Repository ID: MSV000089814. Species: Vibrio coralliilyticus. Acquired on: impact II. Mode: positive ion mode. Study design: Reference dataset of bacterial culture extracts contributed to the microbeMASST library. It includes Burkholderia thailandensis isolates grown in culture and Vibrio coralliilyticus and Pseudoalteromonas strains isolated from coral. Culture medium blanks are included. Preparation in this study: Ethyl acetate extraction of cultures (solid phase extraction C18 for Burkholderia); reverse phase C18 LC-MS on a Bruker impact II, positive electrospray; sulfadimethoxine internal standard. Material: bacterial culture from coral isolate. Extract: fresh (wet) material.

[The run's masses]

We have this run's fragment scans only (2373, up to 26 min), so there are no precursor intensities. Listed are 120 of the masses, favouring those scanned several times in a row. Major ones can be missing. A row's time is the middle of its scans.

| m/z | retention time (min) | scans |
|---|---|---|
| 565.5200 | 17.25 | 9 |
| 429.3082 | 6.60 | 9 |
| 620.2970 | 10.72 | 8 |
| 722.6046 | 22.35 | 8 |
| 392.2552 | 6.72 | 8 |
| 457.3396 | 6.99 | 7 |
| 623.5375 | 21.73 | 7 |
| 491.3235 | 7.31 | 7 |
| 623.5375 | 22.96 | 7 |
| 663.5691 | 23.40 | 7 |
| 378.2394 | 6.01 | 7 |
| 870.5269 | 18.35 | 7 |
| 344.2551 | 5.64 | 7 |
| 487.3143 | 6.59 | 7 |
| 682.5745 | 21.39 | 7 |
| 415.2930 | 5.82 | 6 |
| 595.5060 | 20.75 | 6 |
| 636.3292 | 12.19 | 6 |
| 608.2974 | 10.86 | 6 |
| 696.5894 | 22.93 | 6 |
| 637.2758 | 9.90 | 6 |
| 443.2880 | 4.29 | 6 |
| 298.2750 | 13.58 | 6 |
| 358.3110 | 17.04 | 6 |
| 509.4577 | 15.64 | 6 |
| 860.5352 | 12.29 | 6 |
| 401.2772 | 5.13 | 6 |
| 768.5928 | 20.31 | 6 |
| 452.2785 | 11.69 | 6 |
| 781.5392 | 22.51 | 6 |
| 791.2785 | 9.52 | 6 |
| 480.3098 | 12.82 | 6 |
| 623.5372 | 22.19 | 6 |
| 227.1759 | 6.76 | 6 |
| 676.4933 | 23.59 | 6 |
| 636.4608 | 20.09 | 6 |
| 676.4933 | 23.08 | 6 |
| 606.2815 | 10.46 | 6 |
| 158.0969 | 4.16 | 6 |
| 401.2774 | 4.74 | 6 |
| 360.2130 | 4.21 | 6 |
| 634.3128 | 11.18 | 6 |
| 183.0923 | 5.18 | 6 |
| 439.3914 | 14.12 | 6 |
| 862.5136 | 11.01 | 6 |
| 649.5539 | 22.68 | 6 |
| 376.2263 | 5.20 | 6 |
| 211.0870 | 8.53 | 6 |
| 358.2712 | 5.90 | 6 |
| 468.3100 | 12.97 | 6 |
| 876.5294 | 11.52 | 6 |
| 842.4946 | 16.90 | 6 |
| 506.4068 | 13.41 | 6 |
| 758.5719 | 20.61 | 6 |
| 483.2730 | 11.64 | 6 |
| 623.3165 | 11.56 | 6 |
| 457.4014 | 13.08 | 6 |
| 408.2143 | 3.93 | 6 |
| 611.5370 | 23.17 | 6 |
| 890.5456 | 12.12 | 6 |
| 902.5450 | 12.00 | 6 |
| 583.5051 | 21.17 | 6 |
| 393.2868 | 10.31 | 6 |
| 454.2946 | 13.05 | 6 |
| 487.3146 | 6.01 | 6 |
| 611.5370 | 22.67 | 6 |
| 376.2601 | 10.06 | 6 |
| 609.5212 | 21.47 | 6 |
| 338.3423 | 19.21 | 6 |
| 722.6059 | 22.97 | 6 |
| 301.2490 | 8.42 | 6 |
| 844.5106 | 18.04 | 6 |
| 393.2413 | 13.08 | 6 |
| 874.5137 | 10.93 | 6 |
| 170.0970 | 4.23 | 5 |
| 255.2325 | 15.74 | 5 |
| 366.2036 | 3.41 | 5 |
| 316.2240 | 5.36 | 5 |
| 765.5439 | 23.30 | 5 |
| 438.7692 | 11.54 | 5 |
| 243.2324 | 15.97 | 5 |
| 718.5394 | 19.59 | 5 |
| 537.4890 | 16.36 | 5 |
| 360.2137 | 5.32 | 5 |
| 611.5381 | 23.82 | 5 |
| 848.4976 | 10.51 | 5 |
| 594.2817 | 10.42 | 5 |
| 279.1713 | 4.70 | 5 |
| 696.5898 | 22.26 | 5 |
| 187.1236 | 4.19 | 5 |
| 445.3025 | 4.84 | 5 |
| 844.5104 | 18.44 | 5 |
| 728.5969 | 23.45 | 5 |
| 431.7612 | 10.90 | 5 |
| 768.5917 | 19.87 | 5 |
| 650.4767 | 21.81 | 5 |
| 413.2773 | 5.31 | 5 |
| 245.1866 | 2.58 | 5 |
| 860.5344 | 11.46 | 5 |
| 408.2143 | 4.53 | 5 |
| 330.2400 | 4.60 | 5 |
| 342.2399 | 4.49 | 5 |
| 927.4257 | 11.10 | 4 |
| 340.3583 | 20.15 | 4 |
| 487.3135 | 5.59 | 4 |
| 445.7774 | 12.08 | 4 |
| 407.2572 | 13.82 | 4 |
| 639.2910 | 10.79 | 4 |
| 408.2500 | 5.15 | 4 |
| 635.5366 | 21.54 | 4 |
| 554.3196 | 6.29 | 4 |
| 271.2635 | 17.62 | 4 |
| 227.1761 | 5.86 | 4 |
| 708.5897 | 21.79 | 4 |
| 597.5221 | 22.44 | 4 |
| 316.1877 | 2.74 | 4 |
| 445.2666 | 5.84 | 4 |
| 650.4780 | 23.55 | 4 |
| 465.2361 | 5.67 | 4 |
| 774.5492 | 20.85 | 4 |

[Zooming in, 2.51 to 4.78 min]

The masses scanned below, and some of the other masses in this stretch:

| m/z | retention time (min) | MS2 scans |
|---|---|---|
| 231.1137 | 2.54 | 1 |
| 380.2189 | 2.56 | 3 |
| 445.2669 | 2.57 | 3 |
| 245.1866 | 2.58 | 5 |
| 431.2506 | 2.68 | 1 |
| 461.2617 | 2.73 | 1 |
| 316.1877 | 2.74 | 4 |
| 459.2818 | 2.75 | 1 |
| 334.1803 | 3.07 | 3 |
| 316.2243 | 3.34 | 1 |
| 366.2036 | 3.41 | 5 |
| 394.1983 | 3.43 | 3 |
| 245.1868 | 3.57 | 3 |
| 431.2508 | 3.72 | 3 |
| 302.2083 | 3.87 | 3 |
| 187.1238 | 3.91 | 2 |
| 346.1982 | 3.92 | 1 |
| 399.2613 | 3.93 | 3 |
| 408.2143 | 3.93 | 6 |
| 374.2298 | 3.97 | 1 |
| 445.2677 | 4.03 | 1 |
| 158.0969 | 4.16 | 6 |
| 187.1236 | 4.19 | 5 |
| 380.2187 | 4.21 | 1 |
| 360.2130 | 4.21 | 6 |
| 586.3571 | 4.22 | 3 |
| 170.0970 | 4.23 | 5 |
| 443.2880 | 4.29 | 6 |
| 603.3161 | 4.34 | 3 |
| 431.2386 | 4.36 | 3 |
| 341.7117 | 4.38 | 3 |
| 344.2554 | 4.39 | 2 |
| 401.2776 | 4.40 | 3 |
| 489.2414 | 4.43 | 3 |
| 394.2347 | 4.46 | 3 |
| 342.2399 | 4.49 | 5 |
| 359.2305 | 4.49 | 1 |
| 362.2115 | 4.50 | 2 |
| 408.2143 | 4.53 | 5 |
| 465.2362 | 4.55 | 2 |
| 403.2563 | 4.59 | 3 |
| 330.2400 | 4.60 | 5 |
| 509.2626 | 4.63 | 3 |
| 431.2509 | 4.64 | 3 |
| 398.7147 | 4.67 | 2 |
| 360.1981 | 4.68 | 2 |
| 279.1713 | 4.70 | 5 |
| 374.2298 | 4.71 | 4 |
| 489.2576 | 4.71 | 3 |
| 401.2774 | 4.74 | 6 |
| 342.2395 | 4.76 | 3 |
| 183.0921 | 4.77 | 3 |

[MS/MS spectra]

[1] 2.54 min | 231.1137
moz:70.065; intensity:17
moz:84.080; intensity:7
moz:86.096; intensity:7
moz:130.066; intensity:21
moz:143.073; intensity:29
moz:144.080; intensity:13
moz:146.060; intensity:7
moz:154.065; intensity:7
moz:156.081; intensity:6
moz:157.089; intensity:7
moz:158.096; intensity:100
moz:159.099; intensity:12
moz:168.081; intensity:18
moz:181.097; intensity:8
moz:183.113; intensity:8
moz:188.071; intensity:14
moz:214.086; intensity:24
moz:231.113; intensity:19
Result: [M+H]+ of C13H14N2O2. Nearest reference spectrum Tetrahydroharman-3-carboxylic acid, CC1NC(C(=O)O)Cc2c1[nH]c1ccccc21; the fit is partial, so an isomer is as likely.
Annotated peaks: 130.066 = C9H8N+ (C4H7NO2 lost); 143.073 = C10H9N+•; 146.060 = C9H8NO+ (C4H7NO lost); 154.065 = C11H8N+ (C2H7NO2 lost); 158.096 = C11H12N+ (C2H3NO2 lost); 168.081 = C12H10N+ (CH5NO2 lost); 188.071 = C11H10NO2+ (C2H5N lost); 214.086 = C13H12NO2+ (NH3 lost); 231.113 = C13H15N2O2+ precursor

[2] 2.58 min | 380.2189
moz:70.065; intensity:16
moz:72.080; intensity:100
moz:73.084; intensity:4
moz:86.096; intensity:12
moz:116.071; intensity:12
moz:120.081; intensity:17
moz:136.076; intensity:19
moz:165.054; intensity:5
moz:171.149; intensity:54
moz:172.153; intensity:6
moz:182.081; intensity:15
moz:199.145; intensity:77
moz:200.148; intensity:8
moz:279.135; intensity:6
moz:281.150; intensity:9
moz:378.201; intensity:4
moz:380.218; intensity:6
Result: Likely Val-Val-Tyr, CC(C)C(N)C(=O)NC(C(=O)NC(Cc1ccc(O)cc1)C(=O)O)C(C)C or a close isomer (C19H29N3O5, [M+H]+). Confidence 0.70. Class: Polypeptides.
Annotated peaks: 70.065 = C4H8N+; 72.080 = C4H10N+; 86.096 = C5H12N+; 116.071 = C5H10NO2+; 120.081 = C8H10N+; 136.076 = C8H10NO+; 165.054 = C9H9O3+; 171.149 = C9H19N2O+; 182.081 = C9H12NO3+ (C10H18N2O2 lost); 199.145 = C10H19N2O2+ (C9H11NO3 lost); 279.135 = C14H19N2O4+ (C5H11NO lost); 281.150 = C14H21N2O4+ (C5H9NO lost); 380.218 = C19H30N3O5+ precursor

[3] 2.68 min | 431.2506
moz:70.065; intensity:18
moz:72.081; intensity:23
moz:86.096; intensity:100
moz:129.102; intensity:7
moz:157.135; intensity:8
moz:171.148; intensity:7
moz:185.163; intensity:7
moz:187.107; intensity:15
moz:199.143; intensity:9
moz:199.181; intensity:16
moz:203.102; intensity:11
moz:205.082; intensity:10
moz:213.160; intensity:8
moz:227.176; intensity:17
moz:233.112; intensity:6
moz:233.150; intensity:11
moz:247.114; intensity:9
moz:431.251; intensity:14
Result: Likely formula C19H34N4O7 ([M+H]+, ion C19H35N4O7+). Confidence 0.95.
Annotated peaks: 70.065 = C4H8N+; 72.081 = C4H10N+; 86.096 = C5H12N+; 129.102 = C6H13N2O+; 171.148 = C9H19N2O+; 187.107 = C8H15N2O3+; 199.143 = C10H19N2O2+; 199.181 = C11H23N2O+; 203.102 = C8H15N2O4+; 205.082 = C7H13N2O5+; 213.160 = C11H21N2O2+; 227.176 = C12H23N2O2+; 233.150 = C10H21N2O4+ (C9H14N2O3 lost); 431.251 = C19H35N4O7+ precursor

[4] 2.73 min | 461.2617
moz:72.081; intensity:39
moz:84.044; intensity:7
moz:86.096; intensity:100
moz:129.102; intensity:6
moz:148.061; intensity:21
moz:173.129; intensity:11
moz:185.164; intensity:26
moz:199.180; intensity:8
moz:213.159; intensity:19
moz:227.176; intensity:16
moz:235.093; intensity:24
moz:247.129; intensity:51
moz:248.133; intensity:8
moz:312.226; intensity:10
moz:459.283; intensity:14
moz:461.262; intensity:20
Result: Best ion formula, uncertain: C20H37N4O8+. Confidence 0.56.
Annotated peaks: 72.081 = C4H10N+; 84.044 = C4H6NO+; 86.096 = C5H12N+; 129.102 = C6H13N2O+; 148.061 = C5H10NO4+; 173.129 = C8H17N2O2+; 185.164 = C10H21N2O+; 199.180 = C11H23N2O+; 213.159 = C11H21N2O2+; 247.129 = C10H19N2O5+; 461.262 = C20H37N4O8+ precursor

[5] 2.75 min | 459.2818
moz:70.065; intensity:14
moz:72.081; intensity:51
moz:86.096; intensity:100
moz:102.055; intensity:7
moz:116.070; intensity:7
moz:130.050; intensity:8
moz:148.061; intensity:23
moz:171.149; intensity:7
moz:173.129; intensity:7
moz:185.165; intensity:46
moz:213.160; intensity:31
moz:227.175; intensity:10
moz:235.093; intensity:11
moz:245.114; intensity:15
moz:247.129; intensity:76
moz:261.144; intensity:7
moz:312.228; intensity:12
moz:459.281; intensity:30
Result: Likely formula C21H38N4O7 ([M+H]+, ion C21H39N4O7+). Confidence 0.98. Class: Polypeptides.
Annotated peaks: 70.065 = C4H8N+; 72.081 = C4H10N+; 86.096 = C5H12N+; 102.055 = C4H8NO2+; 116.070 = C5H10NO2+; 130.050 = C5H8NO3+; 148.061 = C5H10NO4+; 171.149 = C9H19N2O+; 185.165 = C10H21N2O+; 213.160 = C11H21N2O2+; 227.175 = C12H23N2O2+; 235.093 = C8H15N2O6+; 245.114 = C10H17N2O5+; 247.129 = C10H19N2O5+; 261.144 = C11H21N2O5+ (C10H18N2O2 lost); 312.228 = C16H30N3O3+ (C5H9NO4 lost); 459.281 = C21H39N4O7+ precursor

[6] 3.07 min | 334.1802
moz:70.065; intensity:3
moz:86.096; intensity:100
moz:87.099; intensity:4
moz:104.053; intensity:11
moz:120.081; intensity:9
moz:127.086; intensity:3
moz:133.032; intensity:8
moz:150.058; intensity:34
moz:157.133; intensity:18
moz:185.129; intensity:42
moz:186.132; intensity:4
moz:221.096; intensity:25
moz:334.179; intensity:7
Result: Likely formula C14H27N3O4S ([M+H]+, ion C14H28N3O4S+). Confidence 0.98.
Annotated peaks: 86.096 = C5H12N+; 104.053 = C4H10NS+; 120.081 = C8H10N+; 133.032 = C5H9O2S+; 150.058 = C5H12NO2S+ (C9H16N2O2 lost); 157.133 = C8H17N2O+ (C6H11NO3S lost); 185.129 = C9H17N2O2+ (C5H11NO2S lost); 221.096 = C8H17N2O3S+ (C6H11NO lost); 334.179 = C14H28N3O4S+ precursor
Chance of each structure for C14H27N3O4S [M+H]+: 0.50 Ile-Ala-Met, CCC(C)C(N)C(=O)NC(C)C(=O)NC(CCSC)C(=O)O; 0.50 other

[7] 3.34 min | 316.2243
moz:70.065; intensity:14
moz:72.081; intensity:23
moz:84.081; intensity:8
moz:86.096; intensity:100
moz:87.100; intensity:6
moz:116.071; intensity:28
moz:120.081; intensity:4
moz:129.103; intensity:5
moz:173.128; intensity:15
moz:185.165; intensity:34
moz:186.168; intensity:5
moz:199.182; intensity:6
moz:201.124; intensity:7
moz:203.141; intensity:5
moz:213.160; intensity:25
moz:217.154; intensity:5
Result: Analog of H-Leu-Ile-OH (CCC(C)C(NC(=O)C(N)CC(C)C)C(=O)O); mass difference +71.0371, +C3H5NO. Formula C15H29N3O4, [M+H]+. Treat the relationship as a lead only.
Annotated peaks: 70.065 = C4H8N+; 72.081 = C4H10N+; 84.081 = C5H10N+; 86.096 = C5H12N+; 116.071 = C5H10NO2+; 120.081 = C8H10N+; 129.103 = C6H13N2O+ (C9H17NO3 lost); 185.165 = C10H21N2O+ (C5H9NO3 lost); 217.154 = C10H21N2O3+ (C5H9NO lost)

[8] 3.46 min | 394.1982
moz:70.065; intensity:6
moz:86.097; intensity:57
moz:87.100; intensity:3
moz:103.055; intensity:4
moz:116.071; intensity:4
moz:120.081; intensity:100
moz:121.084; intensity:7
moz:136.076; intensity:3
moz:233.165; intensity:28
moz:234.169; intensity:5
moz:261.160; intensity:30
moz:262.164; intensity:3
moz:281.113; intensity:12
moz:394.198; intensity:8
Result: [M+H]+ of C19H27N3O6; a weak lead is Ile-Phe-Asp, CCC(C)C(N)C(=O)NC(Cc1ccccc1)C(=O)NC(CC(=O)O)C(=O)O or something close to it. Confidence 0.51. Class: Carboxylic acids and derivatives.
Annotated peaks: 70.065 = C4H8N+; 86.097 = C5H12N+; 116.071 = C5H10NO2+; 120.081 = C8H10N+; 233.165 = C14H21N2O+ (C5H7NO5 lost); 261.160 = C15H21N2O2+ (C4H7NO4 lost); 281.113 = C13H17N2O5+ (C6H11NO lost); 394.198 = C19H28N3O6+ precursor

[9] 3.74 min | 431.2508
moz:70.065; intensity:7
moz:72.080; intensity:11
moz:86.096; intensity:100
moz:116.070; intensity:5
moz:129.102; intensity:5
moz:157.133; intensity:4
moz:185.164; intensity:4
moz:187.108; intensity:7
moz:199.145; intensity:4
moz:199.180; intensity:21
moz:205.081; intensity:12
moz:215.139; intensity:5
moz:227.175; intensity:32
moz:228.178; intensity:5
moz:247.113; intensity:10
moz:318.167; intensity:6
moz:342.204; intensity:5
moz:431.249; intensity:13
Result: Likely formula C19H34N4O7 ([M+H]+, ion C19H35N4O7+). Confidence 0.96.
Annotated peaks: 70.065 = C4H8N+; 72.080 = C4H10N+; 86.096 = C5H12N+; 116.070 = C5H10NO2+; 129.102 = C6H13N2O+; 185.164 = C10H21N2O+; 187.108 = C8H15N2O3+; 199.180 = C11H23N2O+; 205.081 = C7H13N2O5+; 215.139 = C10H19N2O3+; 227.175 = C12H23N2O2+; 431.249 = C19H35N4O7+ precursor

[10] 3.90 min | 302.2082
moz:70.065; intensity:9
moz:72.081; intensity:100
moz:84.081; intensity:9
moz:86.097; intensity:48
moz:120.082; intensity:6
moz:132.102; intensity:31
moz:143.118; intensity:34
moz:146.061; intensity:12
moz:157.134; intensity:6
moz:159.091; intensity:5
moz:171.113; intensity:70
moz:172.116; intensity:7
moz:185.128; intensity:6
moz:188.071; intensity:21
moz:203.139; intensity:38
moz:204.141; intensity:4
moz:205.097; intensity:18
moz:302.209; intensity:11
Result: Likely formula C14H27N3O4 ([M+H]+, ion C14H28N3O4+). Confidence 0.95.
Annotated peaks: 70.065 = C4H8N+; 72.081 = C4H10N+; 84.081 = C5H10N+; 86.097 = C5H12N+; 132.102 = C6H14NO2+ (C8H14N2O2 lost); 143.118 = C7H15N2O+ (C7H13NO3 lost); 146.061 = C9H8NO+; 157.134 = C8H17N2O+ (C6H11NO3 lost); 159.091 = C10H11N2+; 171.113 = C8H15N2O2+ (C6H13NO2 lost); 185.128 = C9H17N2O2+ (C5H11NO2 lost); 203.139 = C9H19N2O3+ (C5H9NO lost); 302.209 = C14H28N3O4+ precursor
Chance of each structure for C14H27N3O4 [M+H]+: 0.17 Ala-Val-Ile, CCC(C)C(NC(=O)C(NC(=O)C(C)N)C(C)C)C(=O)O; 0.12 Ala-Val-Leu, CC(C)CC(NC(=O)C(NC(=O)C(C)N)C(C)C)C(=O)O; 0.71 other

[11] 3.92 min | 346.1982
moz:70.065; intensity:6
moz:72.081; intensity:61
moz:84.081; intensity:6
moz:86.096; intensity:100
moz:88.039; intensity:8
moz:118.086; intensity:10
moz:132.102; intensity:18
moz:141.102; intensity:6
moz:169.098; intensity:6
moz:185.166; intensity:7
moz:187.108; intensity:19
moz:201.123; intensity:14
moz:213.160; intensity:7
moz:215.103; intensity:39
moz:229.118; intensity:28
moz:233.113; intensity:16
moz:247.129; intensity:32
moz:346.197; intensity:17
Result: Likely formula C15H27N3O6 ([M+H]+, ion C15H28N3O6+). Confidence 0.97.
Annotated peaks: 70.065 = C4H8N+; 72.081 = C4H10N+; 84.081 = C5H10N+; 86.096 = C5H12N+; 88.039 = C3H6NO2+; 118.086 = C5H12NO2+; 132.102 = C6H14NO2+; 141.102 = C7H13N2O+; 187.108 = C8H15N2O3+ (C7H13NO3 lost); 201.123 = C9H17N2O3+ (C6H11NO3 lost); 213.160 = C11H21N2O2+ (C4H7NO4 lost); 215.103 = C9H15N2O4+ (C6H13NO2 lost); 229.118 = C10H17N2O4+ (C5H11NO2 lost); 233.113 = C9H17N2O5+ (C6H11NO lost); 247.129 = C10H19N2O5+ (C5H9NO lost); 346.197 = C15H28N3O6+ precursor
Chance of each structure for C15H27N3O6 [M+H]+: 0.09 Val-Asp-Ile, CCC(C)C(NC(=O)C(CC(=O)O)NC(=O)C(N)C(C)C)C(=O)O; 0.07 Val-Asp-Leu, CC(C)CC(NC(=O)C(CC(=O)O)NC(=O)C(N)C(C)C)C(=O)O; 0.84 other

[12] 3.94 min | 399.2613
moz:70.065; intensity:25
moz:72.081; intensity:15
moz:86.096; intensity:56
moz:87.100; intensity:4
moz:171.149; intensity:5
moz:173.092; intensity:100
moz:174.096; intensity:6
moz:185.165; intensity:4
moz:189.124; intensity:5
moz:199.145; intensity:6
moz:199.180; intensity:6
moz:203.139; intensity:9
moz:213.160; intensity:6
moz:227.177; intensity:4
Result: Likely formula C19H34N4O5 ([M+H]+, ion C19H35N4O5+). Confidence 0.97.
Annotated peaks: 70.065 = C4H8N+; 72.081 = C4H10N+; 86.096 = C5H12N+; 171.149 = C9H19N2O+; 173.092 = C7H13N2O3+; 185.165 = C10H21N2O+; 189.124 = C8H17N2O3+; 199.145 = C10H19N2O2+; 199.180 = C11H23N2O+; 203.139 = C9H19N2O3+ (C10H16N2O2 lost); 213.160 = C11H21N2O2+ (C8H14N2O3 lost)

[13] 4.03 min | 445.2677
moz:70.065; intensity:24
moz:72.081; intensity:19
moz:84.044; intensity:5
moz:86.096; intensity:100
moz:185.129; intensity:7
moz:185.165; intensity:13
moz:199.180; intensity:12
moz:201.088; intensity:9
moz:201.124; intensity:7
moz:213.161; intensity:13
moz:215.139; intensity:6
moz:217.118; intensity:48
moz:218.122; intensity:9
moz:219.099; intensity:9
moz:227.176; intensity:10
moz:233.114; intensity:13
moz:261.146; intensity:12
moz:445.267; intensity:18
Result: Likely formula C20H36N4O7 ([M+H]+, ion C20H37N4O7+). Confidence 0.94.
Annotated peaks: 70.065 = C4H8N+; 72.081 = C4H10N+; 84.044 = C4H6NO+; 86.096 = C5H12N+; 185.129 = C9H17N2O2+; 185.165 = C10H21N2O+; 199.180 = C11H23N2O+; 201.088 = C8H13N2O4+; 201.124 = C9H17N2O3+; 215.139 = C10H19N2O3+; 217.118 = C9H17N2O4+; 227.176 = C12H23N2O2+; 233.114 = C9H17N2O5+; 445.267 = C20H37N4O7+ precursor

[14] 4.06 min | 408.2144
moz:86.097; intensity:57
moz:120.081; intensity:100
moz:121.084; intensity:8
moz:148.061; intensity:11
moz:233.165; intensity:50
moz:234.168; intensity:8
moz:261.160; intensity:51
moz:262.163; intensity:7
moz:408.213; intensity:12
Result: Likely formula C20H29N3O6 ([M+H]+, ion C20H30N3O6+). Confidence 0.98.
Annotated peaks: 86.097 = C5H12N+; 120.081 = C8H10N+; 148.061 = C5H10NO4+; 233.165 = C14H21N2O+ (C6H9NO5 lost); 261.160 = C15H21N2O2+ (C5H9NO4 lost); 408.213 = C20H30N3O6+ precursor
Chance of each structure for C20H29N3O6 [M+H]+: 0.28 Leu-Phe-Glu, CC(C)CC(N)C(=O)NC(Cc1ccccc1)C(=O)NC(CCC(=O)O)C(=O)O; 0.17 Ile-Phe-Glu, CCC(C)C(N)C(=O)NC(Cc1ccccc1)C(=O)NC(CCC(=O)O)C(=O)O; 0.55 other

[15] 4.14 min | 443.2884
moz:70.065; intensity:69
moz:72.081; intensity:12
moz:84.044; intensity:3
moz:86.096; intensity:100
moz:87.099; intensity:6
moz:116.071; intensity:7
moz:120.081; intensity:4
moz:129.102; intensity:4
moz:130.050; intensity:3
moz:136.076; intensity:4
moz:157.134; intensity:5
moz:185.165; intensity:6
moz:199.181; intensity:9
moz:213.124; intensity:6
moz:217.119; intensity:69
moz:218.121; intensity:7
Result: Likely formula C21H38N4O6 ([M+H]+, ion C21H39N4O6+). Confidence 0.97.
Annotated peaks: 70.065 = C4H8N+; 72.081 = C4H10N+; 86.096 = C5H12N+; 116.071 = C5H10NO2+; 157.134 = C8H17N2O+; 185.165 = C10H21N2O+; 199.181 = C11H23N2O+; 213.124 = C10H17N2O3+; 217.119 = C9H17N2O4+
Chance of each structure for C21H38N4O6 [M+H]+: 0.05 CCC(C)C(N)C(=O)NC(C(=O)N1CCCC1C(=O)NC(C(=O)O)C(C)O)C(C)CC (in silico); 0.04 CCC(C)C(NC(=O)C(N)CC(C)C)C(=O)N1CCCC1C(=O)NC(C(=O)O)C(C)O (in silico); 0.03 CCC(C)C(N)C(=O)NC(CC(C)C)C(=O)N1CCCC1C(=O)NC(C(=O)O)C(C)O (in silico); 0.88 other

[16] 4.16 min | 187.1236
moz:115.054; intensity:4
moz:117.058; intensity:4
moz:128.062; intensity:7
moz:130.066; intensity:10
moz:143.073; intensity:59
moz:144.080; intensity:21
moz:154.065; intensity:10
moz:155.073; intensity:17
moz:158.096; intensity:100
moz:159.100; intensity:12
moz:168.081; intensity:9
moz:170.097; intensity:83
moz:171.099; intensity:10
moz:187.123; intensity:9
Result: [M+H]+ of C12H14N2; best candidate, uncertain: Tetrahydroharman, CC1NCCc2c1[nH]c1ccccc21. Confidence 0.63.
Annotated peaks: 115.054 = C9H7+ (C3H8N2 lost); 130.066 = C9H8N+ (C3H7N lost); 143.073 = C10H9N+•; 155.073 = C11H9N+•; 158.096 = C11H12N+ (CH3N lost); 170.097 = C12H12N+ (NH3 lost); 187.123 = C12H15N2+ precursor
Chance of each structure for C12H14N2 [M+H]+: 0.63 Tetrahydroharman, CC1NCCc2c1[nH]c1ccccc21; 0.06 1-methyl-2,3,4,5-tetrahydro-1H-pyrido[4,3-b]indole, CC1NCCc2[nH]c3ccccc3c21; 0.31 other

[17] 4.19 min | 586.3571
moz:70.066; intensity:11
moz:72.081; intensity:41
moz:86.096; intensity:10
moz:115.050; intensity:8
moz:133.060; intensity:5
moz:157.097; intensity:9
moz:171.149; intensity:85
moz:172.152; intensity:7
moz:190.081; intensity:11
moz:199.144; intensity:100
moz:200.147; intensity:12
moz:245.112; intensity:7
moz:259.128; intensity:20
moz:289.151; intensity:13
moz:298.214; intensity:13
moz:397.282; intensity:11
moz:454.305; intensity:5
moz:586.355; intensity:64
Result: Fragments with one fitting formula: 171.149 C9H19N2O+, 157.097 C7H13N2O2+, 115.050 C4H7N2O2+, 86.096 C5H12N+, 72.081 C4H10N+, 70.066 C4H8N+.

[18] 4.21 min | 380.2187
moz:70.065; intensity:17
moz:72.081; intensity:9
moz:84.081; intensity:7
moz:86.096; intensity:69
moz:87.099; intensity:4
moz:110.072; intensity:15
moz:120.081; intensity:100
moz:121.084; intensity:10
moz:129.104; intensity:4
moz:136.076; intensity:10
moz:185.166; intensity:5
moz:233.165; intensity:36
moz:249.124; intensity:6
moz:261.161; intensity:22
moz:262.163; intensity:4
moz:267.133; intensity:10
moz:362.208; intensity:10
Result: Likely formula C19H29N3O5 ([M+H]+, ion C19H30N3O5+). Confidence 0.98. Class: Polypeptides.
Annotated peaks: 70.065 = C4H8N+; 72.081 = C4H10N+; 84.081 = C5H10N+; 86.096 = C5H12N+; 110.072 = C5H8N3+; 120.081 = C8H10N+; 136.076 = C8H10NO+; 233.165 = C14H21N2O+ (C5H9NO4 lost); 249.124 = C13H17N2O3+ (C6H13NO2 lost); 267.133 = C13H19N2O4+ (C6H11NO lost); 362.208 = C19H28N3O4+ (H2O lost)
Chance of each structure for C19H29N3O5 [M+H]+: 0.22 Ile-Phe-Thr, CCC(C)C(N)C(=O)NC(Cc1ccccc1)C(=O)NC(C(=O)O)C(C)O; 0.19 Leu-Phe-Thr, CC(C)CC(N)C(=O)NC(Cc1ccccc1)C(=O)NC(C(=O)O)C(C)O; 0.59 other

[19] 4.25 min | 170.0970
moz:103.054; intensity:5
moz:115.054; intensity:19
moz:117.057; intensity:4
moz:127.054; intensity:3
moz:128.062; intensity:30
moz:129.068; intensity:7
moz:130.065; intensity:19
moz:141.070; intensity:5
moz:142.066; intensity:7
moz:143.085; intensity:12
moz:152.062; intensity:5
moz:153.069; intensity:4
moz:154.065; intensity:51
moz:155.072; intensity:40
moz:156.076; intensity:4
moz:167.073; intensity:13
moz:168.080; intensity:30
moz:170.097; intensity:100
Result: Comes out with scan 16, and the two masses fit one molecule, C12H14N2, as [M+H]+ there and [M+H-NH3]+ here. That would make the ion C12H12N+.
Annotated peaks: 103.054 = C8H7+ (C4H5N lost); 115.054 = C9H7+ (C3H5N lost); 127.054 = C10H7+ (C2H5N lost); 128.062 = C10H8+•; 130.065 = C9H8N+ (C3H4 lost); 141.070 = C11H9+ (CH3N lost); 142.066 = C10H8N+ (C2H4 lost); 143.085 = C11H11+ (HCN lost); 153.069 = C12H9+ (NH3 lost); 154.065 = C11H8N+ (CH4 lost); 155.072 = C11H9N+•; 170.097 = C12H12N+ precursor

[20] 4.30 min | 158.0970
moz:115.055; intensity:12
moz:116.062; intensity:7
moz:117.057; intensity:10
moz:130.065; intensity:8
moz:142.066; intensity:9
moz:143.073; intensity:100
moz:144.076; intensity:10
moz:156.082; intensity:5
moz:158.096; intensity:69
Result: Likely formula C11H11N ([M+H]+, ion C11H12N+). Confidence 0.79.
Annotated peaks: 115.055 = C9H7+ (C2H5N lost); 117.057 = C8H7N+•; 130.065 = C9H8N+ (C2H4 lost); 142.066 = C10H8N+ (CH4 lost); 143.073 = C10H9N+•; 158.096 = C11H12N+ precursor

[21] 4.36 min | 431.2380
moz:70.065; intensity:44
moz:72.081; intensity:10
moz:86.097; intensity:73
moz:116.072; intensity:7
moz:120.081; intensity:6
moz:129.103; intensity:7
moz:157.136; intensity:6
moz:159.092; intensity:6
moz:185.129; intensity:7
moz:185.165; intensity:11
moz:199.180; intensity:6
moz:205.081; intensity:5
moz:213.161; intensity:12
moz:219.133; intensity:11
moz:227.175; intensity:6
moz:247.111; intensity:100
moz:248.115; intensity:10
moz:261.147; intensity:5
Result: Fragments with one fitting formula: 129.103 C6H13N2O+, 120.081 C8H10N+, 86.097 C5H12N+, 72.081 C4H10N+, 70.065 C4H8N+. Tentative formulas, best first: C19H32N6NaO4+, score 0.38.

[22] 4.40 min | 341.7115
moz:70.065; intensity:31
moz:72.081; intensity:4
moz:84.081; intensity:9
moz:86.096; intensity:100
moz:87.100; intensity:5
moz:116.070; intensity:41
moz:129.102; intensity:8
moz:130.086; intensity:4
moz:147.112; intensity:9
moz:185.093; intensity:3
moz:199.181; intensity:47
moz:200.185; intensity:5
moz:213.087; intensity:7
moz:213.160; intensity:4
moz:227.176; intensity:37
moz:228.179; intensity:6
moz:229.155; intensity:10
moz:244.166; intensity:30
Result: Fragments with one fitting formula: 129.102 C6H13N2O+, 116.070 C5H10NO2+, 86.096 C5H12N+, 84.081 C5H10N+, 70.065 C4H8N+.

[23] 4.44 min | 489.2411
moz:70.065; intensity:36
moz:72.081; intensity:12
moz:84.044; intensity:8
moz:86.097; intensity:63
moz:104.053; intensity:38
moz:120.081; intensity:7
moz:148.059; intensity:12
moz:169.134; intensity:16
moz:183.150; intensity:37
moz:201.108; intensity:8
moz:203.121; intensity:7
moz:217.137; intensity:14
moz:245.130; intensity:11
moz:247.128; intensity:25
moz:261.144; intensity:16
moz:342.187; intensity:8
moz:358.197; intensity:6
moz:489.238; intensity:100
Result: Likely formula C21H36N4O7S ([M+H]+, ion C21H37N4O7S+). Confidence 0.92.
Annotated peaks: 70.065 = C4H8N+; 72.081 = C4H10N+; 84.044 = C4H6NO+; 86.097 = C5H12N+; 104.053 = C4H10NS+; 120.081 = C8H10N+; 169.134 = C9H17N2O+; 183.150 = C10H19N2O+; 203.121 = C9H19N2OS+; 217.137 = C10H21N2OS+; 247.128 = C10H19N2O5+; 261.144 = C11H21N2O5+; 358.197 = C16H28N3O6+ (C5H9NOS lost); 489.238 = C21H37N4O7S+ precursor
Chance of each structure for C21H36N4O7S [M+H]+: 0.11 CSCCC(N)C(=O)N1CCCC1C(=O)NC(CC(C)C)C(=O)NC(CCC(=O)O)C(=O)O (in silico); 0.05 CCC(C)C(NC(=O)C1CCCN1C(=O)C(N)CCSC)C(=O)NC(CCC(=O)O)C(=O)O (in silico); 0.84 other

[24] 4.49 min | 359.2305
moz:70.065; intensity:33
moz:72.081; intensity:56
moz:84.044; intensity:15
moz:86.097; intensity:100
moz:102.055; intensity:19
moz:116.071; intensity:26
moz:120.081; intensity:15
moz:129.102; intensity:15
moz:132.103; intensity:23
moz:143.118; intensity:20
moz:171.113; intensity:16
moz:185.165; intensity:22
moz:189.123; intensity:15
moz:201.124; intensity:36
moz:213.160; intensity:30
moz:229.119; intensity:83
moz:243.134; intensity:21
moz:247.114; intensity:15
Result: Likely formula C16H30N4O5 ([M+H]+, ion C16H31N4O5+). Confidence 0.91.
Annotated peaks: 70.065 = C4H8N+; 72.081 = C4H10N+; 84.044 = C4H6NO+; 86.097 = C5H12N+; 102.055 = C4H8NO2+; 116.071 = C5H10NO2+; 120.081 = C8H10N+; 129.102 = C6H13N2O+; 132.103 = C6H14NO2+; 143.118 = C7H15N2O+; 171.113 = C8H15N2O2+ (C8H16N2O3 lost); 185.165 = C10H21N2O+ (C6H10N2O4 lost); 189.123 = C8H17N2O3+ (C8H14N2O2 lost); 201.124 = C9H17N2O3+ (C7H14N2O2 lost); 213.160 = C11H21N2O2+ (C5H10N2O3 lost); 229.119 = C10H17N2O4+ (C6H14N2O lost); 243.134 = C11H19N2O4+ (C5H12N2O lost)

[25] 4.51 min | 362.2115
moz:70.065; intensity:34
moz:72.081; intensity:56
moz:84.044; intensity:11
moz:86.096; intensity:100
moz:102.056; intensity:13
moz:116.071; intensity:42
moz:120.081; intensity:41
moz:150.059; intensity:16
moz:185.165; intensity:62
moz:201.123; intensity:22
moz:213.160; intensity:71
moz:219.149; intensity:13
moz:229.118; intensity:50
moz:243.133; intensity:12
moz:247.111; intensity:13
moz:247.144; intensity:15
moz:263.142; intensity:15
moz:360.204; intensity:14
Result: Likely formula C16H31N3O4S ([M+H]+, ion C16H32N3O4S+). Confidence 0.92.
Annotated peaks: 70.065 = C4H8N+; 72.081 = C4H10N+; 84.044 = C4H6NO+; 86.096 = C5H12N+; 102.056 = C4H8NO2+; 116.071 = C5H10NO2+; 120.081 = C8H10N+; 150.059 = C5H12NO2S+; 185.165 = C10H21N2O+ (C6H11NO3S lost); 201.123 = C9H17N2O3+ (C7H15NOS lost); 213.160 = C11H21N2O2+ (C5H11NO2S lost); 219.149 = C13H19N2O+; 229.118 = C10H17N2O4+ (C6H15NS lost); 243.133 = C11H19N2O4+ (C5H13NS lost); 247.111 = C10H19N2O3S+ (C6H13NO lost); 247.144 = C14H19N2O2+; 263.142 = C11H23N2O3S+ (C5H9NO lost)
Chance of each structure for C16H31N3O4S [M+H]+: 0.19 Ile-Val-Met, CCC(C)C(N)C(=O)NC(C(=O)NC(CCSC)C(=O)O)C(C)C; 0.05 Leu-Val-Met, CSCCC(NC(=O)C(NC(=O)C(N)CC(C)C)C(C)C)C(=O)O; 0.04 Val-Ile-Met, CCC(C)C(NC(=O)C(N)C(C)C)C(=O)NC(CCSC)C(=O)O; 0.72 other

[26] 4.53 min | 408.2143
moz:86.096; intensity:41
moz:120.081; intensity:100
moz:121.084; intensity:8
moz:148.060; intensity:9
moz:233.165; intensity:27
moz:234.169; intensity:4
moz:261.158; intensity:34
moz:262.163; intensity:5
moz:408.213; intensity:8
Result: Likely formula C20H29N3O6 ([M+H]+, ion C20H30N3O6+). Confidence 0.98.
Annotated peaks: 86.096 = C5H12N+; 120.081 = C8H10N+; 148.060 = C5H10NO4+; 233.165 = C14H21N2O+ (C6H9NO5 lost); 408.213 = C20H30N3O6+ precursor
Chance of each structure for C20H29N3O6 [M+H]+: 0.28 Leu-Phe-Glu, CC(C)CC(N)C(=O)NC(Cc1ccccc1)C(=O)NC(CCC(=O)O)C(=O)O; 0.17 Ile-Phe-Glu, CCC(C)C(N)C(=O)NC(Cc1ccccc1)C(=O)NC(CCC(=O)O)C(=O)O; 0.55 other

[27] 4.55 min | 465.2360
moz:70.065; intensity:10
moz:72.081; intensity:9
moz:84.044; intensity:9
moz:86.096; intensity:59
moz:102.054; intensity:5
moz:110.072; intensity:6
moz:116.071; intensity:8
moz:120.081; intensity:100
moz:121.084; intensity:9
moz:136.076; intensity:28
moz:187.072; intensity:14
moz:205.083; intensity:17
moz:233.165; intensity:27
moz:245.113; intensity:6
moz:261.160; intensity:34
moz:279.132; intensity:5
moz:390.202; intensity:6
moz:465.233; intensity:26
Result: Likely formula C22H32N4O7 ([M+H]+, ion C22H33N4O7+). Confidence 0.97. Class: Polypeptides.
Annotated peaks: 70.065 = C4H8N+; 72.081 = C4H10N+; 84.044 = C4H6NO+; 86.096 = C5H12N+; 102.054 = C4H8NO2+; 110.072 = C5H8N3+; 116.071 = C5H10NO2+; 120.081 = C8H10N+; 136.076 = C8H10NO+; 187.072 = C7H11N2O4+; 233.165 = C14H21N2O+; 245.113 = C10H17N2O5+; 261.160 = C15H21N2O2+; 390.202 = C20H28N3O5+ (C2H5NO2 lost); 465.233 = C22H33N4O7+ precursor

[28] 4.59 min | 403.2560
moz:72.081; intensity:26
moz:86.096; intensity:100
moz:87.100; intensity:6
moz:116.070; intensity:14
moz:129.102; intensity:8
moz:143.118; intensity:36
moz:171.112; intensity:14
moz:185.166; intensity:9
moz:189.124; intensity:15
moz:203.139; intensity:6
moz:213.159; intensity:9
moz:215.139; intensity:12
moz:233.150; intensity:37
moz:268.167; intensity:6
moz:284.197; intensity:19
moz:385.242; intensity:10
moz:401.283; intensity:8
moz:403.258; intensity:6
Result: Likely formula C18H34N4O6 ([M+H]+, ion C18H35N4O6+). Confidence 0.99.
Annotated peaks: 72.081 = C4H10N+; 86.096 = C5H12N+; 116.070 = C5H10NO2+; 129.102 = C6H13N2O+; 143.118 = C7H15N2O+; 171.112 = C8H15N2O2+; 185.166 = C10H21N2O+; 189.124 = C8H17N2O3+; 203.139 = C9H19N2O3+; 213.159 = C11H21N2O2+ (C7H14N2O4 lost); 215.139 = C10H19N2O3+ (C8H16N2O3 lost); 233.150 = C10H21N2O4+ (C8H14N2O2 lost); 284.197 = C14H26N3O3+ (C4H9NO3 lost); 403.258 = C18H35N4O6+ precursor

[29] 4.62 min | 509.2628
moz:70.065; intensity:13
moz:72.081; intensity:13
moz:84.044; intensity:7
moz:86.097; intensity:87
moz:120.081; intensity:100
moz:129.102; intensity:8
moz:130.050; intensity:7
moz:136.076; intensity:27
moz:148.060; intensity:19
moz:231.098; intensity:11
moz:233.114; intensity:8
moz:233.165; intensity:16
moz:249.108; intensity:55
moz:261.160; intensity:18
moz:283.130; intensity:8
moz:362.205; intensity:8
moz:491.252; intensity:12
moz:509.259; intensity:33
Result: Likely formula C24H36N4O8 ([M+H]+, ion C24H37N4O8+). Confidence 0.98.
Annotated peaks: 70.065 = C4H8N+; 72.081 = C4H10N+; 84.044 = C4H6NO+; 86.097 = C5H12N+; 120.081 = C8H10N+; 129.102 = C6H13N2O+; 130.050 = C5H8NO3+; 136.076 = C8H10NO+; 148.060 = C5H10NO4+; 233.165 = C14H21N2O+; 249.108 = C9H17N2O6+; 261.160 = C15H21N2O2+; 283.130 = C13H19N2O5+; 491.252 = C24H35N4O7+ (H2O lost); 509.259 = C24H37N4O8+ precursor

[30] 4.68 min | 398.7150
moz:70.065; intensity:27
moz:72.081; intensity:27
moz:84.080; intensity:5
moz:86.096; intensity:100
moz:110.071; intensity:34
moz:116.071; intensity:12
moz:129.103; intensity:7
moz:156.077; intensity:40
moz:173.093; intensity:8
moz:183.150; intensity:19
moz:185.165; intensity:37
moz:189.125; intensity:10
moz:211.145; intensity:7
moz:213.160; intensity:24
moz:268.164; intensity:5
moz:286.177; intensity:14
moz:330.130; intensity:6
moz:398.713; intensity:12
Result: Fragments with one fitting formula: 156.077 C6H10N3O2+, 129.103 C6H13N2O+, 116.071 C5H10NO2+, 110.071 C5H8N3+, 86.096 C5H12N+, 84.080 C5H10N+, 72.081 C4H10N+, 70.065 C4H8N+.

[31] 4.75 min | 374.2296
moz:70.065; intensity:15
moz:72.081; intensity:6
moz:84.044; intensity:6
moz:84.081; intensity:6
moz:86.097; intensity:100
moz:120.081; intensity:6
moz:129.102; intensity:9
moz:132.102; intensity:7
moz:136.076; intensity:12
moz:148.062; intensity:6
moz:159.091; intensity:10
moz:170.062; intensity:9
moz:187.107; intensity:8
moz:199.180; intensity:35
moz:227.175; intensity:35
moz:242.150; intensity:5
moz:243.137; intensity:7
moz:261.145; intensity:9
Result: [M+H]+ of C17H31N3O6; a weak lead is Ile-Ile-Glu, CCC(C)C(N)C(=O)NC(C(=O)NC(CCC(=O)O)C(=O)O)C(C)CC or something close to it. Confidence 0.51.
Annotated peaks: 70.065 = C4H8N+; 72.081 = C4H10N+; 84.044 = C4H6NO+; 84.081 = C5H10N+; 86.097 = C5H12N+; 120.081 = C8H10N+; 129.102 = C6H13N2O+; 132.102 = C6H14NO2+; 136.076 = C8H10NO+; 159.091 = C10H11N2+; 187.107 = C8H15N2O3+ (C9H17NO3 lost); 199.180 = C11H23N2O+ (C6H9NO5 lost); 227.175 = C12H23N2O2+ (C5H9NO4 lost); 242.150 = C11H20N3O3+ (C6H12O3 lost); 261.145 = C11H21N2O5+ (C6H11NO lost)
Chance of each structure for C17H31N3O6 [M+H]+: 0.14 Ile-Ile-Glu, CCC(C)C(N)C(=O)NC(C(=O)NC(CCC(=O)O)C(=O)O)C(C)CC; 0.10 Leu-Leu-Glu, CC(C)CC(N)C(=O)NC(CC(C)C)C(=O)NC(CCC(=O)O)C(=O)O; 0.07 Ile-Leu-Glu, CCC(C)C(N)C(=O)NC(CC(C)C)C(=O)NC(CCC(=O)O)C(=O)O; 0.05 Leu-Ile-Glu, CCC(C)C(NC(=O)C(N)CC(C)C)C(=O)NC(CCC(=O)O)C(=O)O; 0.64 other

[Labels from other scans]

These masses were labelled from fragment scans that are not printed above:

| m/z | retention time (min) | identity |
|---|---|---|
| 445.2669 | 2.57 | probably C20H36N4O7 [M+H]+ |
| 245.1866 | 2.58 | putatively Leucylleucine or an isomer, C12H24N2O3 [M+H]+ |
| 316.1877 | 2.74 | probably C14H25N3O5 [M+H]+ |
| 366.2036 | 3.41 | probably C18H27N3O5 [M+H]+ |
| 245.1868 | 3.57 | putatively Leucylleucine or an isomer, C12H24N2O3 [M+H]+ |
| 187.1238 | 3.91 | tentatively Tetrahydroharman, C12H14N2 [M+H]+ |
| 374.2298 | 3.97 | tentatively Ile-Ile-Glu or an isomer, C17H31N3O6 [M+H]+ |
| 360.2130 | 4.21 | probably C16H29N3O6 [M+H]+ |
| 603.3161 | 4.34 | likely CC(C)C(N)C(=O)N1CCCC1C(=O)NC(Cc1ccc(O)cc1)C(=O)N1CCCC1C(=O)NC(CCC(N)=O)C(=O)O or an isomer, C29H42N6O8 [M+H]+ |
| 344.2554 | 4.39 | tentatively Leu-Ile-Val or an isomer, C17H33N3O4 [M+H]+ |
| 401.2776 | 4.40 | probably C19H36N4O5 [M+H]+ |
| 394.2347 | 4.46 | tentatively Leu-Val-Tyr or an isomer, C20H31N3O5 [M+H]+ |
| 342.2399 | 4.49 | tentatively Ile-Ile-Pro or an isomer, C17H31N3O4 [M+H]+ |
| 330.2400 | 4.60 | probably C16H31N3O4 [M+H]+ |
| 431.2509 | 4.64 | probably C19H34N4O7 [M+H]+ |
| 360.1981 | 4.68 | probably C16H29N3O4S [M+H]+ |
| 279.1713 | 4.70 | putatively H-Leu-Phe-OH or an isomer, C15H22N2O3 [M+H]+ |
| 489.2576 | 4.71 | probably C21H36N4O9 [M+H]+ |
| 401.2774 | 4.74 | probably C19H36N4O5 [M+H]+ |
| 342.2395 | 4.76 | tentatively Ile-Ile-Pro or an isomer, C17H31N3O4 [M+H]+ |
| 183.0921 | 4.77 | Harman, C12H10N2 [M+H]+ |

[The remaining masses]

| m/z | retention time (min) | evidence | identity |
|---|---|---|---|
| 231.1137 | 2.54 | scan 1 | tentatively Tetrahydroharman-3-carboxylic acid or an isomer, C13H14N2O2 [M+H]+ |
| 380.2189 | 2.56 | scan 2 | likely Val-Val-Tyr or an isomer, C19H29N3O5 [M+H]+ |
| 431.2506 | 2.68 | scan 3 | probably C19H34N4O7 [M+H]+ |
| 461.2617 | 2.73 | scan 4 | tentatively C20H37N4O8+ |
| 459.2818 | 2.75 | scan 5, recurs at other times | probably C21H38N4O7 [M+H]+ (perhaps background, or a peak's tail) |
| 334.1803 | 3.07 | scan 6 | probably C14H27N3O4S [M+H]+ |
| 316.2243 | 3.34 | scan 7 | probably C15H29N3O4 [M+H]+ |
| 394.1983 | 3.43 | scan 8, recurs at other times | tentatively Ile-Phe-Asp or an isomer, C19H27N3O6 [M+H]+ (perhaps background, or a peak's tail) |
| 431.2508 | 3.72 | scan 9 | probably C19H34N4O7 [M+H]+ |
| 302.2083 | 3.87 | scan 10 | probably C14H27N3O4 [M+H]+ |
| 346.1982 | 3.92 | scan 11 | probably C15H27N3O6 [M+H]+ |
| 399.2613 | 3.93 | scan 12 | probably C19H34N4O5 [M+H]+ |
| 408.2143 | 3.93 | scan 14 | probably C20H29N3O6 [M+H]+ |
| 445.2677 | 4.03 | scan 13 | probably C20H36N4O7 [M+H]+ |
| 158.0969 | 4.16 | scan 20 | probably C11H11N [M+H]+ |
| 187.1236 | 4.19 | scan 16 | tentatively Tetrahydroharman, C12H14N2 [M+H]+ |
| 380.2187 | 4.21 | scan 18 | probably C19H29N3O5 [M+H]+ |
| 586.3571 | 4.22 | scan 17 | unlabelled |
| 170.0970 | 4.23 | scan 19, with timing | probably [M+H-NH3]+ of the molecule that gives 187.1236 (tentatively Tetrahydroharman) |
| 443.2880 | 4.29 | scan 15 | probably C21H38N4O6 [M+H]+ |
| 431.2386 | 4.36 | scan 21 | unlabelled |
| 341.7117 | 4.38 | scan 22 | unlabelled |
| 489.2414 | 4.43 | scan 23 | probably C21H36N4O7S [M+H]+ |
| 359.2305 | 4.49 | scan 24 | probably C16H30N4O5 [M+H]+ |
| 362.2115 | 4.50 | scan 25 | probably C16H31N3O4S [M+H]+ |
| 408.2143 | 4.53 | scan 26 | probably C20H29N3O6 [M+H]+ |
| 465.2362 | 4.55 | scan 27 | probably C22H32N4O7 [M+H]+ |
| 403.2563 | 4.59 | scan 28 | probably C18H34N4O6 [M+H]+ |
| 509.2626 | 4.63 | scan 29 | probably C24H36N4O8 [M+H]+ |
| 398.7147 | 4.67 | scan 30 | unlabelled |
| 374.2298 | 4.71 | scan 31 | tentatively Ile-Ile-Glu or an isomer, C17H31N3O6 [M+H]+ |

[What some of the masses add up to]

- At 4.19 min, 2 masses probably come from one molecule, tentatively Tetrahydroharman (C12H14N2): 187.1236 [M+H]+ and 170.0970 [M+H-NH3]+.